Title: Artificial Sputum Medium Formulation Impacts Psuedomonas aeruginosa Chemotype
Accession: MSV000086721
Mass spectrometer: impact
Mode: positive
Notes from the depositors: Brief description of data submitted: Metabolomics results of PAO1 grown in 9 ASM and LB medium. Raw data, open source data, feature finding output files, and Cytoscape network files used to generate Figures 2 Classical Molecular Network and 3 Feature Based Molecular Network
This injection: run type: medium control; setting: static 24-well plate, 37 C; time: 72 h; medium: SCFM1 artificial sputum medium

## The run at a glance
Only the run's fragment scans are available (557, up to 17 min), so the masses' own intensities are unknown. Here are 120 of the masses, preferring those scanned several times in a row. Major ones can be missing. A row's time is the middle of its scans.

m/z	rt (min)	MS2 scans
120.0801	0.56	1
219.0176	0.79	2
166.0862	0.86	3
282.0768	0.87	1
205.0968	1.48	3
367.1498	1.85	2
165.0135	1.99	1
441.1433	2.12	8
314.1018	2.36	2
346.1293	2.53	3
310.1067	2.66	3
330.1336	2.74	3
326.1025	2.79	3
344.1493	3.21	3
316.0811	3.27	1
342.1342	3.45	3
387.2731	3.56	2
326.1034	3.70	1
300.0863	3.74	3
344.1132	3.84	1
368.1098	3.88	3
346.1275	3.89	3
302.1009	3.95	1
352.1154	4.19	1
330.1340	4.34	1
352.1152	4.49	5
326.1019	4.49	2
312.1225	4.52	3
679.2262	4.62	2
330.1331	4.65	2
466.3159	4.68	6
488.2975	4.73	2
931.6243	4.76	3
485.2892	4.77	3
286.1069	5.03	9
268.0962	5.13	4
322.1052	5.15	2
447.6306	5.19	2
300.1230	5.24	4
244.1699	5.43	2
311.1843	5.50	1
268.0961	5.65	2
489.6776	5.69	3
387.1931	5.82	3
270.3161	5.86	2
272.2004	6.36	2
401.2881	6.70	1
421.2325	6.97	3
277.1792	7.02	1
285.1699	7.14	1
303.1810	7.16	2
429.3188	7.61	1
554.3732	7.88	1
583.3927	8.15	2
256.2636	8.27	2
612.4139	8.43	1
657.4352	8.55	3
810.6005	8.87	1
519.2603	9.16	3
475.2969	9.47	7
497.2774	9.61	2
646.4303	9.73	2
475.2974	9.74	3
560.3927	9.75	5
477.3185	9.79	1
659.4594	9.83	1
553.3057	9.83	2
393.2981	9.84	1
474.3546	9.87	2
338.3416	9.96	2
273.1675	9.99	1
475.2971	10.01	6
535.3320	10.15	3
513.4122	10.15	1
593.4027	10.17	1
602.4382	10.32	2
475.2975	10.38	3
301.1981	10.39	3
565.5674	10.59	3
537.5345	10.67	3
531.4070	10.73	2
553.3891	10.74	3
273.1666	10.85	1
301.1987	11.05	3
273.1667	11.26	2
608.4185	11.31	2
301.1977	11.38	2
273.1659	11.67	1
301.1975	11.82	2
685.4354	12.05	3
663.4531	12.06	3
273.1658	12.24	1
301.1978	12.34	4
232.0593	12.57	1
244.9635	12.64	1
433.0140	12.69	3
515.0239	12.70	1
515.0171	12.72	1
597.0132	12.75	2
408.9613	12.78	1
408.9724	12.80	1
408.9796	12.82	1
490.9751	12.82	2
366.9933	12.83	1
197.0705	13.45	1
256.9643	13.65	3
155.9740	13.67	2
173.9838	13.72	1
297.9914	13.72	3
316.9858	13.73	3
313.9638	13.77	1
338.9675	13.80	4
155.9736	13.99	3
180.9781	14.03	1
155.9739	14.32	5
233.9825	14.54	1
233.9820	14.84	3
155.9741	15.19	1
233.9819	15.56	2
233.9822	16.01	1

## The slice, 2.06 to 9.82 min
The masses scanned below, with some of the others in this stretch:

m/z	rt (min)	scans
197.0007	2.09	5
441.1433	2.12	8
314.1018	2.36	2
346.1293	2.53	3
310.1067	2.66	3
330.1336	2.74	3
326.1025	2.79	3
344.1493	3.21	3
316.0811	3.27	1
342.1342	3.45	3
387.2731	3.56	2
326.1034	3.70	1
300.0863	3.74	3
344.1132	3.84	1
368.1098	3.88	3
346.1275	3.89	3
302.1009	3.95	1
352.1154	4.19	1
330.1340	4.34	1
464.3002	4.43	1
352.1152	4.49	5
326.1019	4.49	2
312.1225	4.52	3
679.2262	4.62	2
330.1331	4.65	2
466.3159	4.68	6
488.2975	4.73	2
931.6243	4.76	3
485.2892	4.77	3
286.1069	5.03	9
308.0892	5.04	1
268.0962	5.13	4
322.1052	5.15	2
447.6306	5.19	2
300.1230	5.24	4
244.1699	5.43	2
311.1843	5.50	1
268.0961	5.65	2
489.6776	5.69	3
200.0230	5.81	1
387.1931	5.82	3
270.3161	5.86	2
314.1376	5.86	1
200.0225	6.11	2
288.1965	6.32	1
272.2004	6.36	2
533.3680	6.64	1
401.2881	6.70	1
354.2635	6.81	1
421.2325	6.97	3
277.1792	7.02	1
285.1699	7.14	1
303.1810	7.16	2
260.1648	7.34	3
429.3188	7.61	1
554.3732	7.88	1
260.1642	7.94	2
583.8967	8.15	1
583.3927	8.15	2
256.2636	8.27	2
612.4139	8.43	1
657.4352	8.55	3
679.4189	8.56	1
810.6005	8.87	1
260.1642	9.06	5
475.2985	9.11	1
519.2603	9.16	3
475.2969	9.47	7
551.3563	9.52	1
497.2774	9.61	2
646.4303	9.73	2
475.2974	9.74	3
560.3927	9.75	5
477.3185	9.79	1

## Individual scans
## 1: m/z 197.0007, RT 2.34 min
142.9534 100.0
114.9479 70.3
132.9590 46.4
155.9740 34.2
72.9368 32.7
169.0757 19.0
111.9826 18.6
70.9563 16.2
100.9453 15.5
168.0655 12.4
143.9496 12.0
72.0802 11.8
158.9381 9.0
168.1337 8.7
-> Likely inorganic or metal-containing ion. Estimated probability 0.80.

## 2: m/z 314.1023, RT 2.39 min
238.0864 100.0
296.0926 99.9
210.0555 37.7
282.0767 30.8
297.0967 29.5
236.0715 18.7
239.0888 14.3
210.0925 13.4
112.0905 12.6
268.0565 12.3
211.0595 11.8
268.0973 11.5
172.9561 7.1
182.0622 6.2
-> C17H16NO5+; most likely C17H15NO5 as [M+H]+. No structure assigned. This scan alone may not settle the call. Estimated probability 0.71.
Peak assignments:
210.0555 = C13H8NO2+
210.0925 = C14H12NO+
236.0715 = C15H10NO2+ (C2H6O3 lost)
238.0864 = C15H12NO2+ (C2H4O3 lost)
268.0973 = C16H14NO3+ (CH2O2 lost)
282.0767 = C16H12NO4+ (CH4O lost)
296.0926 = C17H14NO4+ (H2O lost)

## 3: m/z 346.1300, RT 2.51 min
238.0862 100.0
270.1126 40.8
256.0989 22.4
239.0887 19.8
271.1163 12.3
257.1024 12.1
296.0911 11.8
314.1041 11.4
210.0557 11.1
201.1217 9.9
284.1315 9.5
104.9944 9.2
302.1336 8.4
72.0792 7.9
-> Best ion formula, uncertain: C18H20NO6+. This scan alone may not settle the call. Estimated probability 0.72.
Peak assignments:
210.0557 = C13H8NO2+
238.0862 = C15H12NO2+
257.1024 = C12H17O6+ (C6H3N lost)
270.1126 = C16H16NO3+ (C2H4O3 lost)
296.0911 = C17H14NO4+
314.1041 = C17H16NO5+ (CH4O lost)

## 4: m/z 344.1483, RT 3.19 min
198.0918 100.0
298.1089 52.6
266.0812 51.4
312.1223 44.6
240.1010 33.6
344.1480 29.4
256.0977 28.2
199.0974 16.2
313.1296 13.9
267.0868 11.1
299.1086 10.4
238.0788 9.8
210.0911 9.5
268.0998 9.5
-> C19H22NO5+; most likely C19H21NO5 as [M+H]+. No structure assigned. Estimated probability 0.75.
Peak assignments:
198.0918 = C13H12NO+
210.0911 = C14H12NO+
240.1010 = C15H14NO2+
256.0977 = C15H14NO3+ (C4H8O2 lost)
266.0812 = C16H12NO3+
298.1089 = C17H16NO4+ (C2H6O lost)
312.1223 = C18H18NO4+ (CH4O lost)
344.1480 = precursor

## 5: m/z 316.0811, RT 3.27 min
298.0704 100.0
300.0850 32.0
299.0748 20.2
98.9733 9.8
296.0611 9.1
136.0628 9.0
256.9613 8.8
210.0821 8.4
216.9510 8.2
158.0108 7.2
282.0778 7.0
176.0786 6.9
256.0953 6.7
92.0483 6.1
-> Best ion formula, uncertain: C16H14NO6+. Estimated probability 0.54.
Peak assignments:
92.0483 = C6H6N+
298.0704 = C16H12NO5+ (H2O lost)

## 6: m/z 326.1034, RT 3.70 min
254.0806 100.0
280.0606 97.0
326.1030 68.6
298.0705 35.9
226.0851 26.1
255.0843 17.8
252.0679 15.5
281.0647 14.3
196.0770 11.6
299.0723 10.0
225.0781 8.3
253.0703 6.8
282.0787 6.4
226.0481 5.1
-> Best ion formula, uncertain: C18H16NO5+. Estimated probability 0.72.
Peak assignments:
226.0481 = C13H8NO3+
226.0851 = C14H12NO2+
254.0806 = C15H12NO3+ (C3H4O2 lost)
280.0606 = C16H10NO4+ (C2H6O lost)
298.0705 = C16H12NO5+ (C2H4 lost)
326.1030 = precursor

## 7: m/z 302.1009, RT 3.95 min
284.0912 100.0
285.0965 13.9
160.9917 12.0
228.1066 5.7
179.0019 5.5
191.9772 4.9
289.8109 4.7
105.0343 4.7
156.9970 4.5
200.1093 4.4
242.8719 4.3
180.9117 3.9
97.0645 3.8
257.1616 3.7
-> Best ion formula, uncertain: C16H16NO5+. Estimated probability 0.55.
Peak assignments:
105.0343 = C7H5O+
284.0912 = C16H14NO4+ (H2O lost)

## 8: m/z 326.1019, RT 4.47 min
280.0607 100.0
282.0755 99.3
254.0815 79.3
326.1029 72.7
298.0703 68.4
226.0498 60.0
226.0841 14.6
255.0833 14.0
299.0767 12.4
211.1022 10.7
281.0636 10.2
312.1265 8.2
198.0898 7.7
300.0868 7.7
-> Best ion formula, uncertain: C18H16NO5+. Estimated probability 0.72.
Peak assignments:
198.0898 = C13H12NO+
226.0498 = C13H8NO3+
226.0841 = C14H12NO2+
254.0815 = C15H12NO3+ (C3H4O2 lost)
280.0607 = C16H10NO4+ (C2H6O lost)
282.0755 = C16H12NO4+ (C2H4O lost)
298.0703 = C16H12NO5+ (C2H4 lost)
300.0868 = C16H14NO5+ (C2H2 lost)
326.1029 = precursor

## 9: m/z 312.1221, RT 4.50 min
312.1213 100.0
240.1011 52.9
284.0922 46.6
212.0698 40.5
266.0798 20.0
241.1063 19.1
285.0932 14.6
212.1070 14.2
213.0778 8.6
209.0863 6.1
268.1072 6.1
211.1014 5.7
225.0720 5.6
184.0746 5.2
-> C18H18NO4+; most likely C18H17NO4 as [M+H]+. No structure assigned. Estimated probability 0.81.
Peak assignments:
184.0746 = C12H10NO+
212.0698 = C13H10NO2+
212.1070 = C14H14NO+
240.1011 = C15H14NO2+ (C3H4O2 lost)
266.0798 = C16H12NO3+ (C2H6O lost)
284.0922 = C16H14NO4+ (C2H4 lost)
312.1213 = precursor
Chance of each structure for C18H17NO4 [M+H]+:
CCOC(=O)c1oc2c(c1C)c(=O)n1c3c(cccc23)CCC1 (in silico) 0.10
not listed 0.90

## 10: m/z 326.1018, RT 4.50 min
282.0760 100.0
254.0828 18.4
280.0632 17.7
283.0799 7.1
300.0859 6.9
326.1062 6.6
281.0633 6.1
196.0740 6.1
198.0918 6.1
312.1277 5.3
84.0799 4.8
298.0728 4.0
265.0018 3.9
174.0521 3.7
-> Best ion formula, uncertain: C18H16NO5+. Estimated probability 0.54.
Peak assignments:
196.0740 = C13H10NO+
198.0918 = C13H12NO+
282.0760 = C16H12NO4+ (C2H4O lost)
300.0859 = C16H14NO5+ (C2H2 lost)
Chance of each structure for C18H15NO5 [M+H]+:
COc1cccc(OC)c1-c1cc(=O)[nH]c2cc3c(cc12)OCO3 0.05
COc1ccc(OC)c(-c2cc(=O)c3cc4c(cc3[nH]2)OCO4)c1 0.04
COc1cc(OC)cc(-c2cc(=O)c3cc4c(cc3[nH]2)OCO4)c1 0.04
COc1ccc(OC)c(-c2cc(=O)[nH]c3cc4c(cc23)OCO4)c1 0.03
not listed 0.84

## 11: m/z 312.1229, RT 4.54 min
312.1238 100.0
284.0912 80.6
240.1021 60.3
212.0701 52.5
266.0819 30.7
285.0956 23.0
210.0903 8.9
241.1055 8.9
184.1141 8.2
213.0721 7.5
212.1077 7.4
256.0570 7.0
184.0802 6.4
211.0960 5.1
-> C18H18NO4+; most likely C18H17NO4 as [M+H]+. No structure assigned. Estimated probability 0.83.
Peak assignments:
210.0903 = C14H12NO+
212.0701 = C13H10NO2+
212.1077 = C14H14NO+
240.1021 = C15H14NO2+ (C3H4O2 lost)
266.0819 = C16H12NO3+ (C2H6O lost)
284.0912 = C16H14NO4+ (C2H4 lost)
312.1238 = precursor
Chance of each structure for C18H17NO4 [M+H]+:
CCOC(=O)c1oc2c(c1C)c(=O)n1c3c(cccc23)CCC1 (in silico) 0.10
not listed 0.90

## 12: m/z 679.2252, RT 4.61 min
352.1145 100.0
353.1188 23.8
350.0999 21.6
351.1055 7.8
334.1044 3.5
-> Tentative formulas, best first: C32H39O16+ 0.12. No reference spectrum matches.

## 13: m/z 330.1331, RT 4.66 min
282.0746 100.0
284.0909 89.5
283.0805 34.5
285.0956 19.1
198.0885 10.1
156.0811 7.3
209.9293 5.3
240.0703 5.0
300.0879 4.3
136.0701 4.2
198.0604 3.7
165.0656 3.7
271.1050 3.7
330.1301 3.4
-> C18H20NO5+; most likely C18H19NO5 as [M+H]+. No structure assigned. This scan alone may not settle the call. Estimated probability 0.90.
Peak assignments:
156.0811 = C11H10N+
282.0746 = C16H12NO4+
284.0909 = C16H14NO4+ (C2H6O lost)
300.0879 = C16H14NO5+ (C2H6 lost)
330.1301 = precursor

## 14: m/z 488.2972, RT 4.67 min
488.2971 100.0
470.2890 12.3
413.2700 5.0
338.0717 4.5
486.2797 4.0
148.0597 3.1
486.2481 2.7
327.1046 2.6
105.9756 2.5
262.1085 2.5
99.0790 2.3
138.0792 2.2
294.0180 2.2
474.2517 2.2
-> Best ion formula, uncertain: C26H43NNaO6+.

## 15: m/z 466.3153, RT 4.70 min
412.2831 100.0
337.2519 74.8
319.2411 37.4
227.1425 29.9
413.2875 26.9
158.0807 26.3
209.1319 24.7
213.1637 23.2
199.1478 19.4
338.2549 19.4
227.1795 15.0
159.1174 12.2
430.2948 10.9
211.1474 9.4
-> Putatively glycocholic acid (C26H43NO6, [M+H]+): CC(CCC(O)=NCC(=O)O)C1CCC2C3C(O)CC4CC(O)CCC4(C)C3CC(O)C12C.
Peak assignments:
158.0807 = C7H12NO3+ from *C(C)CCC(O)=NCC(=O)O
159.1174 = C12H15+
199.1478 = C15H19+
209.1319 = C16H17+
211.1474 = C16H19+
213.1637 = C16H21+
227.1425 = C16H19O+
227.1795 = C17H23+
319.2411 = C24H31+
337.2519 = C24H33O+
412.2831 = C26H38NO3+ (3 H2O lost)

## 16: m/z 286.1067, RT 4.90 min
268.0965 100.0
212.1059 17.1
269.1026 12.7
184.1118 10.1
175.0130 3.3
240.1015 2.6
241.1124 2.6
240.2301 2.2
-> Likely Coumarin 343, O=C(O)c1cc2cc3c4c(c2oc1=O)CCCN4CCC3 (C16H15NO4, [M+H]+). Estimated probability 0.82.
Peak assignments:
184.1118 = C13H14N+
212.1059 = C14H14NO+ (C2H2O3 lost)
268.0965 = C16H14NO3+ (H2O lost)
Chance of each structure for C16H15NO4 [M+H]+:
Coumarin 343, O=C(O)c1cc2cc3c4c(c2oc1=O)CCCN4CCC3 0.82
not listed 0.18

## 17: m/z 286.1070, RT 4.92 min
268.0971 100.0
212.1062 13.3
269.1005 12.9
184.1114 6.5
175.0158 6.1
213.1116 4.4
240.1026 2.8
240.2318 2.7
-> Likely Coumarin 343, O=C(O)c1cc2cc3c4c(c2oc1=O)CCCN4CCC3 (C16H15NO4, [M+H]+). Estimated probability 0.82. Class: Coumarins and derivatives.
Peak assignments:
184.1114 = C13H14N+
212.1062 = C14H14NO+ (C2H2O3 lost)
268.0971 = C16H14NO3+ (H2O lost)
Chance of each structure for C16H15NO4 [M+H]+:
Coumarin 343, O=C(O)c1cc2cc3c4c(c2oc1=O)CCCN4CCC3 0.82
not listed 0.18

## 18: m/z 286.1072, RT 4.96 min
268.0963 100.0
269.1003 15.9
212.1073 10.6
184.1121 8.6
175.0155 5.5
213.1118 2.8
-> Likely Coumarin 343, O=C(O)c1cc2cc3c4c(c2oc1=O)CCCN4CCC3 (C16H15NO4, [M+H]+). Estimated probability 0.82. Class: Coumarins and derivatives.
Peak assignments:
184.1121 = C13H14N+
212.1073 = C14H14NO+ (C2H2O3 lost)
268.0963 = C16H14NO3+ (H2O lost)
Chance of each structure for C16H15NO4 [M+H]+:
Coumarin 343, O=C(O)c1cc2cc3c4c(c2oc1=O)CCCN4CCC3 0.82
not listed 0.18

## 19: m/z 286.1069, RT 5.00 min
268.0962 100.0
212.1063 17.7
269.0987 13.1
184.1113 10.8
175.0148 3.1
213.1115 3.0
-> Likely Coumarin 343, O=C(O)c1cc2cc3c4c(c2oc1=O)CCCN4CCC3 (C16H15NO4, [M+H]+). Estimated probability 0.82. Class: Coumarins and derivatives.
Peak assignments:
184.1113 = C13H14N+
212.1063 = C14H14NO+ (C2H2O3 lost)
268.0962 = C16H14NO3+ (H2O lost)
Chance of each structure for C16H15NO4 [M+H]+:
Coumarin 343, O=C(O)c1cc2cc3c4c(c2oc1=O)CCCN4CCC3 0.82
not listed 0.18

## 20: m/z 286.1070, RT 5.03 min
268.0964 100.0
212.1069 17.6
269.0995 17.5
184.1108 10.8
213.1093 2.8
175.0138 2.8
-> Likely Coumarin 343, O=C(O)c1cc2cc3c4c(c2oc1=O)CCCN4CCC3 (C16H15NO4, [M+H]+). Estimated probability 0.82.
Peak assignments:
184.1108 = C13H14N+
212.1069 = C14H14NO+ (C2H2O3 lost)
268.0964 = C16H14NO3+ (H2O lost)
Chance of each structure for C16H15NO4 [M+H]+:
Coumarin 343, O=C(O)c1cc2cc3c4c(c2oc1=O)CCCN4CCC3 0.82
not listed 0.18

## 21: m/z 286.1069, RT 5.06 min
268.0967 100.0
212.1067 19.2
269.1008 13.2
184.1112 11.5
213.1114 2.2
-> Likely Coumarin 343, O=C(O)c1cc2cc3c4c(c2oc1=O)CCCN4CCC3 (C16H15NO4, [M+H]+). Estimated probability 0.82.
Peak assignments:
184.1112 = C13H14N+
212.1067 = C14H14NO+ (C2H2O3 lost)
268.0967 = C16H14NO3+ (H2O lost)
Chance of each structure for C16H15NO4 [M+H]+:
Coumarin 343, O=C(O)c1cc2cc3c4c(c2oc1=O)CCCN4CCC3 0.82
not listed 0.18

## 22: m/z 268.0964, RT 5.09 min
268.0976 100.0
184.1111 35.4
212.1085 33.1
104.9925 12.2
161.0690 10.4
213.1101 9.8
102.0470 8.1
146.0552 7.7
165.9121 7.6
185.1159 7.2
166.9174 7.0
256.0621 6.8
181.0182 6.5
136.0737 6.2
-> Best ion formula, uncertain: C16H14NO3+.

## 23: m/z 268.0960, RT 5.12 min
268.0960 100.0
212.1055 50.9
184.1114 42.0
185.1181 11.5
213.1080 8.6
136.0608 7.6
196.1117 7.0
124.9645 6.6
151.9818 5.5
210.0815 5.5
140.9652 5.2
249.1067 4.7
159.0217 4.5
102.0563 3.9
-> Ion formula C16H14NO3+; adduct and structure open. Estimated probability 0.95. Class: Coumarins and derivatives. This scan alone may not settle the call.
Peak assignments:
184.1114 = C13H14N+ (C3O3 lost)
196.1117 = C14H14N+ (C2O3 lost)
212.1055 = C14H14NO+ (C2O2 lost)
268.0960 = precursor

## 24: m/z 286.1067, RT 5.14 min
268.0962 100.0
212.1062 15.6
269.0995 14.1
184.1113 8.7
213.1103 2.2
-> Likely Coumarin 343, O=C(O)c1cc2cc3c4c(c2oc1=O)CCCN4CCC3 (C16H15NO4, [M+H]+). Estimated probability 0.82. Class: Coumarins and derivatives.
Peak assignments:
184.1113 = C13H14N+
212.1062 = C14H14NO+ (C2H2O3 lost)
268.0962 = C16H14NO3+ (H2O lost)
Chance of each structure for C16H15NO4 [M+H]+:
Coumarin 343, O=C(O)c1cc2cc3c4c(c2oc1=O)CCCN4CCC3 0.82
not listed 0.18

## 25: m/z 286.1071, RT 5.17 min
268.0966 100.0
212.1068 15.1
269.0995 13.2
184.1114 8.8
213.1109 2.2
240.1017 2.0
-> Likely Coumarin 343, O=C(O)c1cc2cc3c4c(c2oc1=O)CCCN4CCC3 (C16H15NO4, [M+H]+). Estimated probability 0.82. Class: Coumarins and derivatives.
Peak assignments:
184.1114 = C13H14N+
212.1068 = C14H14NO+ (C2H2O3 lost)
268.0966 = C16H14NO3+ (H2O lost)
Chance of each structure for C16H15NO4 [M+H]+:
Coumarin 343, O=C(O)c1cc2cc3c4c(c2oc1=O)CCCN4CCC3 0.82
not listed 0.18

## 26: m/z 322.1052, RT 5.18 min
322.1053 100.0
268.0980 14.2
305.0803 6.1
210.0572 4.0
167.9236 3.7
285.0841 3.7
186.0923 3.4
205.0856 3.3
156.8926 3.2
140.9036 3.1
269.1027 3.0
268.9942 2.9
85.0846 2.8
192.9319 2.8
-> Ion formula C17H17NNaO4+; adduct and structure open. This ion alone may not settle the call.

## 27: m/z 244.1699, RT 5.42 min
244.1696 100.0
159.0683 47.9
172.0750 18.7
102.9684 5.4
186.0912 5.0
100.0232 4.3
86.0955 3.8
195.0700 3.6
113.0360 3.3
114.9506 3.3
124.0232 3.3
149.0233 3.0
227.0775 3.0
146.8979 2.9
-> C16H22NO+; most likely C16H21NO as [M+H]+. No structure assigned. This scan alone may not settle the call. Estimated probability 0.87.
Peak assignments:
86.0955 = C5H12N+
172.0750 = C11H10NO+ (C5H12 lost)
186.0912 = C12H12NO+ (C4H10 lost)
244.1696 = precursor
Chance of each structure for C16H21NO [M+H]+:
2-(5-methylhexyl)-1H-quinolin-4-one, CC(C)CCCCc1cc(=O)c2ccccc2[nH]1 0.15
HHQ, CCCCCCCc1cc(=O)c2ccccc2[nH]1 0.09
not listed 0.76

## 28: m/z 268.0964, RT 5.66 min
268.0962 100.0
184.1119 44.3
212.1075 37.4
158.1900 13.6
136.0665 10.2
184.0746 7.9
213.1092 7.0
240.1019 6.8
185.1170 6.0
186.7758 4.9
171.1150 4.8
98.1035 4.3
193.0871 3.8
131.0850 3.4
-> Ion formula C16H14NO3+; adduct and structure open. Estimated probability 0.92.
Peak assignments:
131.0850 = C10H11+
184.1119 = C13H14N+ (C3O3 lost)
212.1075 = C14H14NO+ (C2O2 lost)
240.1019 = C15H14NO2+ (CO lost)
268.0962 = precursor

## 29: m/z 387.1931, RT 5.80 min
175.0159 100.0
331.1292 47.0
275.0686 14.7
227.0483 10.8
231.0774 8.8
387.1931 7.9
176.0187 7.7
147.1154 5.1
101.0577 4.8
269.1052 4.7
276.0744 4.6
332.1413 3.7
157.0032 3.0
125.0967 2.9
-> Best ion formula, uncertain: C19H32O6P+. Estimated probability 0.66.
Peak assignments:
147.1154 = C11H15+
175.0159 = C6H8O4P+
231.0774 = C10H16O4P+
275.0686 = C11H16O6P+
331.1292 = C15H24O6P+ (C4H8 lost)
387.1931 = precursor
Chance of each structure for C19H31O6P [M+H]+:
CC(C)(C)c1ccc(OP2(=O)OCC(CO)(CO)CO2)c(C(C)(C)C)c1 (in silico) 0.18
not listed 0.82

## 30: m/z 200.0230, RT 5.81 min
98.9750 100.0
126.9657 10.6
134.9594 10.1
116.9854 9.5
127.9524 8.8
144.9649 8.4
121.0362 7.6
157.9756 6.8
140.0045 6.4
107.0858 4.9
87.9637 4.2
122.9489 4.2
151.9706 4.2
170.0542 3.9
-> Likely inorganic or metal-containing ion. Estimated probability 0.80.

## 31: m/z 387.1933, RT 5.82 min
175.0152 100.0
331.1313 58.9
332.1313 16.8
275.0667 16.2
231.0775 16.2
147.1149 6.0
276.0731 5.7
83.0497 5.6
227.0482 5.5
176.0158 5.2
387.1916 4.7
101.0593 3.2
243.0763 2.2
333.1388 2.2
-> Best ion formula, uncertain: C19H32O6P+. Estimated probability 0.66.
Peak assignments:
83.0497 = C5H7O+
175.0152 = C6H8O4P+
231.0775 = C10H16O4P+
275.0667 = C11H16O6P+
331.1313 = C15H24O6P+ (C4H8 lost)
387.1916 = precursor
Chance of each structure for C19H31O6P [M+H]+:
CC(C)(C)c1ccc(OP2(=O)OCC(CO)(CO)CO2)c(C(C)(C)C)c1 (in silico) 0.18
not listed 0.82

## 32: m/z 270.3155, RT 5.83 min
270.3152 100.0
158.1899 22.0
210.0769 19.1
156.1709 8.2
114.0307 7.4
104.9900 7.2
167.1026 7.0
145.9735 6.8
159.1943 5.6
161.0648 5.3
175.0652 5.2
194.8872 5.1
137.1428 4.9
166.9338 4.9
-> Best ion formula, uncertain: C18H40N+.

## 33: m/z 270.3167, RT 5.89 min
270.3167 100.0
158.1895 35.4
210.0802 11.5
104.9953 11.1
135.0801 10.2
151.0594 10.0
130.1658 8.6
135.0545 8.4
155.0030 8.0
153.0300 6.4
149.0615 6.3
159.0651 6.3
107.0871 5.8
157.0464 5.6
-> Ion formula C18H40N+; adduct and structure open. This scan alone may not settle the call.

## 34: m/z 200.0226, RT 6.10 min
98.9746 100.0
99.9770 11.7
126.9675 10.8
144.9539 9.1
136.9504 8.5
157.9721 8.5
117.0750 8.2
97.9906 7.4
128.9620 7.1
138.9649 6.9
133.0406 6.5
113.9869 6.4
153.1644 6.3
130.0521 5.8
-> Likely inorganic or metal-containing ion. This scan alone may not settle the call. Estimated probability 0.78.

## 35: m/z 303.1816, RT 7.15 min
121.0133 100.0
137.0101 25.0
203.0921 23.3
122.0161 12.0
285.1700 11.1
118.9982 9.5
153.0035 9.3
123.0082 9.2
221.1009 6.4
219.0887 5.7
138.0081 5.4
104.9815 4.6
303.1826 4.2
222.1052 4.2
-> Mass differences fit H2O to 285.1700. Tentative formulas, best first: C16H23N4O2+ 0.40. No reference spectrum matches.

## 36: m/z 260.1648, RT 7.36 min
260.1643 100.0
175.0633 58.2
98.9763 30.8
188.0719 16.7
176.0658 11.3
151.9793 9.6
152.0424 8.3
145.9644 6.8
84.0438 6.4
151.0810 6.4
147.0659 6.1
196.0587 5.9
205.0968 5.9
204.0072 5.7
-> C16H22NO2+; most likely C16H21NO2 as [M+H]+. No structure assigned.

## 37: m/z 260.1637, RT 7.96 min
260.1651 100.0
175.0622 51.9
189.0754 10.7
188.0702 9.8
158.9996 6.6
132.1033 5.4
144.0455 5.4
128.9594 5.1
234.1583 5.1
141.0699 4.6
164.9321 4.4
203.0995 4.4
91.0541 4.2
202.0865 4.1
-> C16H22NO2+; most likely C16H21NO2 as [M+H]+. No structure assigned. Estimated probability 0.89. Class: Quinolines and derivatives.
Peak assignments:
91.0541 = C7H7+
141.0699 = C11H9+
188.0702 = C11H10NO2+ (C5H12 lost)
202.0865 = C12H12NO2+ (C4H10 lost)
260.1651 = precursor
Chance of each structure for C16H21NO2 [M+H]+:
2-heptyl-3-hydroxy-4(1H)-Quinolone, CCCCCCCc1nc2ccccc2c(O)c1O 0.16
2-heptan-2-yl-3-hydroxy-1H-quinolin-4-one, CCCCCC(C)c1[nH]c2ccccc2c(=O)c1O 0.04
not listed 0.80

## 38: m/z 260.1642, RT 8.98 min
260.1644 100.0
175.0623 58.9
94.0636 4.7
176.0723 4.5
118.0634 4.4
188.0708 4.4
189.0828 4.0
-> C16H22NO2+; most likely C16H21NO2 as [M+H]+. No structure assigned. Estimated probability 0.92. Class: Quinolines and derivatives. This scan alone may not settle the call.
Peak assignments:
94.0636 = C6H8N+
188.0708 = C11H10NO2+ (C5H12 lost)
260.1644 = precursor
Chance of each structure for C16H21NO2 [M+H]+:
2-heptyl-3-hydroxy-4(1H)-Quinolone, CCCCCCCc1nc2ccccc2c(O)c1O 0.42
2-heptan-2-yl-3-hydroxy-1H-quinolin-4-one, CCCCCC(C)c1[nH]c2ccccc2c(=O)c1O 0.05
not listed 0.53

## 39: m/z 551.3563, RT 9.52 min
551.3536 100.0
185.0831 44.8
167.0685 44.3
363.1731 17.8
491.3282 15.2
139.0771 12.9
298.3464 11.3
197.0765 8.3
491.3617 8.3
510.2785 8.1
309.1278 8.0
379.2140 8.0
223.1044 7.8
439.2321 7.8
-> Best ion formula, uncertain: C31H51O8+. This scan alone may not settle the call.

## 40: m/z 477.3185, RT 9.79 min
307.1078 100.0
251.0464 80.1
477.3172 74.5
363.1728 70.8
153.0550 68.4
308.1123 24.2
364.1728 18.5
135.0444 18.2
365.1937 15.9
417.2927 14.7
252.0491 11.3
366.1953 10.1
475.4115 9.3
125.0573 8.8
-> Best ion formula, uncertain: C26H46NaO6+. This scan alone may not settle the call.

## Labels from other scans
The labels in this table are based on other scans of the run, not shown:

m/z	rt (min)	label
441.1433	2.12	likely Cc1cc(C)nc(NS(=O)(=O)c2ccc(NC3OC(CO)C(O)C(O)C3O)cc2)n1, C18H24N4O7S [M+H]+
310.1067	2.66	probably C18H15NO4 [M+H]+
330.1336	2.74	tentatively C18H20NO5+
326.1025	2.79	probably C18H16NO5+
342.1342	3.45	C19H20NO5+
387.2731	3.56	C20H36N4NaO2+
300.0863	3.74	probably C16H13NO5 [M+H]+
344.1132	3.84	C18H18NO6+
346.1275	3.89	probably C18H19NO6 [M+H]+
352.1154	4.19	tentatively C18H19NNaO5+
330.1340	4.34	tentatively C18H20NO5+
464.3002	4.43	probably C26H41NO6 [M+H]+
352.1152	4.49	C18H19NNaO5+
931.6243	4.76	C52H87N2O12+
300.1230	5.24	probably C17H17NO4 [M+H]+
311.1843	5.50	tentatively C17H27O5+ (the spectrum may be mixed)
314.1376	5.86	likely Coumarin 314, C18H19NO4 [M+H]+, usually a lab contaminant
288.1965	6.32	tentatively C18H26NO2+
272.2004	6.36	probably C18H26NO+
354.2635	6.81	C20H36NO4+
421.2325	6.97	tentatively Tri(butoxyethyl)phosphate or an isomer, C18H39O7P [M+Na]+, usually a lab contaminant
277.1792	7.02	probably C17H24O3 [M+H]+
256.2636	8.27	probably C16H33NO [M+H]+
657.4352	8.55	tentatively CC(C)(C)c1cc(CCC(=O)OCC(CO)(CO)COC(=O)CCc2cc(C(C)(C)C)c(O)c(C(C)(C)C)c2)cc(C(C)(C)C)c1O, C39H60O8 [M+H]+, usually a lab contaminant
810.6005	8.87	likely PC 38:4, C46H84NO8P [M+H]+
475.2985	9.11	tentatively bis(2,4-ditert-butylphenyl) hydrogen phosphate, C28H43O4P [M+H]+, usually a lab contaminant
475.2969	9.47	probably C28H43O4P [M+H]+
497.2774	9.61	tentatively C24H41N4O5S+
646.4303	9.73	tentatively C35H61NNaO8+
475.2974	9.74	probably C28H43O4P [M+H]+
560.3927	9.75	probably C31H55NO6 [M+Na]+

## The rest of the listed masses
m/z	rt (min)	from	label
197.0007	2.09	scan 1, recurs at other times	probably an inorganic or metal-containing ion (perhaps background, or a peak's tail)
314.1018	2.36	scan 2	probably C17H15NO5 [M+H]+
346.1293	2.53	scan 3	tentatively C18H20NO6+
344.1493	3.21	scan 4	probably C19H21NO5 [M+H]+
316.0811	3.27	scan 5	tentatively C16H14NO6+
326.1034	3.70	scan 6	tentatively C18H16NO5+
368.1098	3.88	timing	probably [M+Na]+ of the molecule that gives 346.1275 (C18H19NO6)
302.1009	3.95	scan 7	tentatively C16H16NO5+
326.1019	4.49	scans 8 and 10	tentatively C18H16NO5+
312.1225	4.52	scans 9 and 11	probably C18H17NO4 [M+H]+
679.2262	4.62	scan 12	unassigned
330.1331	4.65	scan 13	probably C18H19NO5 [M+H]+
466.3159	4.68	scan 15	putatively glycocholic acid, C26H43NO6 [M+H]+
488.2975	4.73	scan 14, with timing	probably [M+Na]+ of the molecule that gives 466.3159 (putatively glycocholic acid)
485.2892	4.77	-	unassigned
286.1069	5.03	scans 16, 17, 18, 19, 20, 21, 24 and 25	likely Coumarin 343, C16H15NO4 [M+H]+, usually a lab contaminant
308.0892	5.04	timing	probably [M+Na]+ of the molecule that gives 286.1069 (likely Coumarin 343), usually a lab contaminant
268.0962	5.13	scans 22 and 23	tentatively C16H14NO3+
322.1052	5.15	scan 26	probably C17H17NNaO4+
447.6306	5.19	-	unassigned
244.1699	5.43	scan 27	probably C16H21NO [M+H]+
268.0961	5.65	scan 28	C16H14NO3+
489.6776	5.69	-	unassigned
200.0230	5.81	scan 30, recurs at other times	probably an inorganic or metal-containing ion (perhaps background, or a peak's tail)
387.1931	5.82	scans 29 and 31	tentatively C19H32O6P+
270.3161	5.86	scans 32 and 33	tentatively C18H40N+
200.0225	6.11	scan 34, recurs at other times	probably an inorganic or metal-containing ion (perhaps background, or a peak's tail)
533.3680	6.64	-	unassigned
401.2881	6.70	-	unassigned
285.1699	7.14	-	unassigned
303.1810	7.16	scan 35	unassigned
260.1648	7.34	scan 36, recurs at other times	probably C16H21NO2 [M+H]+ (perhaps background, or a peak's tail)
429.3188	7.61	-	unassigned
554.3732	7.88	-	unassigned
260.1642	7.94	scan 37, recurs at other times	probably C16H21NO2 [M+H]+ (perhaps background, or a peak's tail)
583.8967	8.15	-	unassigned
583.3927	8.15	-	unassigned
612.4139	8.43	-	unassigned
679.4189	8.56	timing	probably [M+Na]+ of the molecule that gives 657.4352 (C39H60O8), usually a lab contaminant
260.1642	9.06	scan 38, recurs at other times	probably C16H21NO2 [M+H]+ (perhaps background, or a peak's tail)
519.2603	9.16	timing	probably [M+2Na-H]+ of the molecule that gives 475.2985 (C28H43O4P), usually a lab contaminant
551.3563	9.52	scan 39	tentatively C31H51O8+
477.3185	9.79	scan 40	tentatively C26H46NaO6+

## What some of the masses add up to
- At 3.89 min, 2 masses probably come from one molecule, C18H19NO6: 346.1275 [M+H]+ and 368.1098 [M+Na]+.
- At 4.68 min, 2 masses probably come from one molecule, putatively glycocholic acid (C26H43NO6): 466.3159 [M+H]+ and 488.2975 [M+Na]+.
- At 5.03 min, 2 masses probably come from one molecule, likely Coumarin 343 (C16H15NO4), usually a lab contaminant: 286.1069 [M+H]+ and 308.0892 [M+Na]+.
- At 8.55 min, 2 masses probably come from one molecule, tentatively CC(C)(C)c1cc(CCC(=O)OCC(CO)(CO)COC(=O)CCc2cc(C(C)(C)C)c(O)c(C(C)(C)C)c2)cc(C(C)(C)C)c1O (C39H60O8), usually a lab contaminant: 657.4352 [M+H]+ and 679.4189 [M+Na]+.
- At 9.11 min, 2 masses probably come from one molecule, tentatively bis(2,4-ditert-butylphenyl) hydrogen phosphate (C28H43O4P), usually a lab contaminant: 475.2985 [M+H]+ and 519.2603 [M+2Na-H]+.